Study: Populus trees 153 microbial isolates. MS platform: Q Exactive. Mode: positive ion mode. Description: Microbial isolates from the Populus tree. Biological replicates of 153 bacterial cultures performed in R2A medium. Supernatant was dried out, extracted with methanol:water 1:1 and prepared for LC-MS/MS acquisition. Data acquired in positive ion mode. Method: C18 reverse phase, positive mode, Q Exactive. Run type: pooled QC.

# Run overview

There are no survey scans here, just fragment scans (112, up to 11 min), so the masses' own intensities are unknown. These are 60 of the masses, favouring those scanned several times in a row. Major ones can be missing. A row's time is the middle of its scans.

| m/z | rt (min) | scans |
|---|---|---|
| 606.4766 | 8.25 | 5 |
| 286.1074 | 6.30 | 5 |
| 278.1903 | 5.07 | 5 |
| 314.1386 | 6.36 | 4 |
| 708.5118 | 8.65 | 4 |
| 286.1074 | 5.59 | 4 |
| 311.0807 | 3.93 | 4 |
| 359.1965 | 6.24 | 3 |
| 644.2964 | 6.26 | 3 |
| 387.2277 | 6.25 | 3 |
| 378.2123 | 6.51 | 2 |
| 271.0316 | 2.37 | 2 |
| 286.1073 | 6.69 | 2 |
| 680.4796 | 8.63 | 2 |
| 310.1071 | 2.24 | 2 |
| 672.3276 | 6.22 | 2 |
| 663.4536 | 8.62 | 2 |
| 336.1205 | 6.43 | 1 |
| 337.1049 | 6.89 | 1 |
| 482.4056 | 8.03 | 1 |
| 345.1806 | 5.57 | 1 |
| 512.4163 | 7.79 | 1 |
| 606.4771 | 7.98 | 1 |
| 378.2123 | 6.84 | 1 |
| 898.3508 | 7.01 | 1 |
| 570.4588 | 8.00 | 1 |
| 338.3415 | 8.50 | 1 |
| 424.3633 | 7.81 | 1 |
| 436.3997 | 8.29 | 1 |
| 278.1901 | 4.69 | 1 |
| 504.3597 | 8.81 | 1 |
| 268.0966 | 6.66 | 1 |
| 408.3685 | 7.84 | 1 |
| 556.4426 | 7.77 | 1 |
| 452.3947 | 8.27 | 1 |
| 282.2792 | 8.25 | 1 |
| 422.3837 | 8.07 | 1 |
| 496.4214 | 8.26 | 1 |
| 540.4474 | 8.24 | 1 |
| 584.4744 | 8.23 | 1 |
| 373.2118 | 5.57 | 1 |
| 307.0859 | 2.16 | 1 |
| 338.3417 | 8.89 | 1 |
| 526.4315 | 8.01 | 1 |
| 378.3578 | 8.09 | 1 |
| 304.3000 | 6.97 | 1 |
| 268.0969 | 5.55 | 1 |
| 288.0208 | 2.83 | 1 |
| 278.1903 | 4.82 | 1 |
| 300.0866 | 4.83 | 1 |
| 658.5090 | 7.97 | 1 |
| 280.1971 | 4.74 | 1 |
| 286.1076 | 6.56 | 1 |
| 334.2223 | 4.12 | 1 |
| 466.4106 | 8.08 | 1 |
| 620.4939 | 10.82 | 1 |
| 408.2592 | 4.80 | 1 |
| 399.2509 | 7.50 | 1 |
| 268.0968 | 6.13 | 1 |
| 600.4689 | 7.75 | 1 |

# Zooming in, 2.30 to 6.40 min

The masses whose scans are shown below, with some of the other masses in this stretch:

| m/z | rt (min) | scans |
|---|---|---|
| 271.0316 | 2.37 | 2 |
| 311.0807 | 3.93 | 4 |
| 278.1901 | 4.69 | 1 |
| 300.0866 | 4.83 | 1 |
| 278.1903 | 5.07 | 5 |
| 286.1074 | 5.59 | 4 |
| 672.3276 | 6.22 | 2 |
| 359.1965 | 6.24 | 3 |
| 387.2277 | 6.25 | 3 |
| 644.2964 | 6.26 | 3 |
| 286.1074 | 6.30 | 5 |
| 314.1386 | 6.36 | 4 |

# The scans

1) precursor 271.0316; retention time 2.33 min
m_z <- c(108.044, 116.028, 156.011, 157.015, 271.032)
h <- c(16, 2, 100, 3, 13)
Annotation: sulfamethizole, Cc1nnc(NS(=O)(=O)c2ccc(N)cc2)s1; C9H10N4O2S2, [M+H]+. No standard was run. Confidence 0.93. Class: Benzene and substituted derivatives.
Annotated peaks:
- 271.032: C9H11N4O2S2+ precursor
- 156.011: C6H6NO2S+ (*S(=O)(=O)c1ccc(N)cc1)
- 108.044: C6H6NO+ loss of C3H5N3OS2
Chance of each structure for C9H10N4O2S2 [M+H]+:
- sulfamethizole, Cc1nnc(NS(=O)(=O)c2ccc(N)cc2)s1 (0.93)
- not listed (0.07)

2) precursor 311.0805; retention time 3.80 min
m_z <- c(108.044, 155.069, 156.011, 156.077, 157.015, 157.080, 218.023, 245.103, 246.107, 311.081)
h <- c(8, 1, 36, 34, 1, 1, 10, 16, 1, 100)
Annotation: Level 2: Sulfadimethoxine | C12H14N4O4S | [M+H]+ | c1c(NS(=O)(=O)c2ccc(N)cc2)nc(OC)nc1OC Isomers are not excluded. Compound class: Benzene and substituted derivatives.
Annotated peaks:
- 311.081: C12H15N4O4S+ precursor
- 245.103: C12H13N4O2+ loss of H2O2S
- 218.023: C6H8N3O4S+ (*S(=O)(=O)Nc1cc(OC)nc(OC)n1)
- 156.077: C6H10N3O2+ (*Nc1cc(OC)nc(OC)n1)
- 156.011: C6H6NO2S+ (*S(=O)(=O)c1ccc(N)cc1)
- 108.044: C6H6NO+

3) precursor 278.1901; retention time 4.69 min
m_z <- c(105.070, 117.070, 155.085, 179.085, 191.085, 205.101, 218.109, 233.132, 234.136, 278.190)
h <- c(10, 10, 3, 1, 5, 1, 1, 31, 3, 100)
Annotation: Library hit: Amitriptyline; C20H23N; [M+H]+; c1cccc2c1C(=CCCN(C)C)c1ccccc1CC2. Regioisomers cannot be ruled out by MS2. Belongs to Benzenoids > Dibenzocycloheptenes.
Annotated peaks:
- 278.190: C20H24N+ precursor
- 233.132: C18H17+ loss of C2H7N
- 191.085: C15H11+ loss of C5H13N
- 155.085: C12H11+ loss of C8H13N
- 117.070: C9H9+ loss of C11H15N
- 105.070: C8H9+ loss of C12H15N

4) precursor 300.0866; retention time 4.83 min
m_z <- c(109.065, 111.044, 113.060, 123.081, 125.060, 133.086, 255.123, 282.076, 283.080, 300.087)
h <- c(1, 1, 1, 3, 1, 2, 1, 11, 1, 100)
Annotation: Ion C16H14NO5+, likely [M+H]+ of C16H13NO5; structure open. Confidence 0.76.
Annotated peaks:
- 300.087: C16H14NO5+ precursor
- 282.076: C16H12NO4+ loss of H2O
- 125.060: C7H9O2+ loss of C9H5NO3
- 113.060: C6H9O2+ loss of C10H5NO3
- 111.044: C6H7O2+ loss of C10H7NO3
- 109.065: C7H9O+ loss of C9H5NO4

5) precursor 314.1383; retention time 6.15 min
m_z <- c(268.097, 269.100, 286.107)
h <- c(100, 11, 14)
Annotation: Coumarin 314, CCOC(=O)c1cc2cc3c4c(c2oc1=O)CCCN4CCC3; C18H19NO4, [M+H]+. No standard was run. Confidence 0.93. Class: Coumarins and derivatives.
Annotated peaks:
- 286.107: C16H16NO4+ loss of C2H4
- 268.097: C16H14NO3+ loss of C2H6O
Chance of each structure for C18H19NO4 [M+H]+:
- Coumarin 314, CCOC(=O)c1cc2cc3c4c(c2oc1=O)CCCN4CCC3 (0.93)
- not listed (0.07)

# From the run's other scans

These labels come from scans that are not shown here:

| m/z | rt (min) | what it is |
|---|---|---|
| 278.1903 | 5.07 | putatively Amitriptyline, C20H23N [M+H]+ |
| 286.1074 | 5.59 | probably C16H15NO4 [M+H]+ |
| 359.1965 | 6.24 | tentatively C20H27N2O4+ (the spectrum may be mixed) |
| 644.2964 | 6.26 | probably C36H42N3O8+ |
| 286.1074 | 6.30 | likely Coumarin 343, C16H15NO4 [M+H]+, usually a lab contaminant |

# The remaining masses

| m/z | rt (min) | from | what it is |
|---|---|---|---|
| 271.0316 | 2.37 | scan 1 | sulfamethizole, C9H10N4O2S2 [M+H]+, often an added standard |
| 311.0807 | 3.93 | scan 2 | putatively Sulfadimethoxine, C12H14N4O4S [M+H]+, often an added standard |
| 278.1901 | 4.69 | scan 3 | putatively Amitriptyline, C20H23N [M+H]+ |
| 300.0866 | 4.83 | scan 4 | probably C16H13NO5 [M+H]+ |
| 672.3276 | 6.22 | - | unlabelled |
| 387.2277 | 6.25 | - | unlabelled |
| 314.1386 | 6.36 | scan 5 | Coumarin 314, C18H19NO4 [M+H]+, usually a lab contaminant |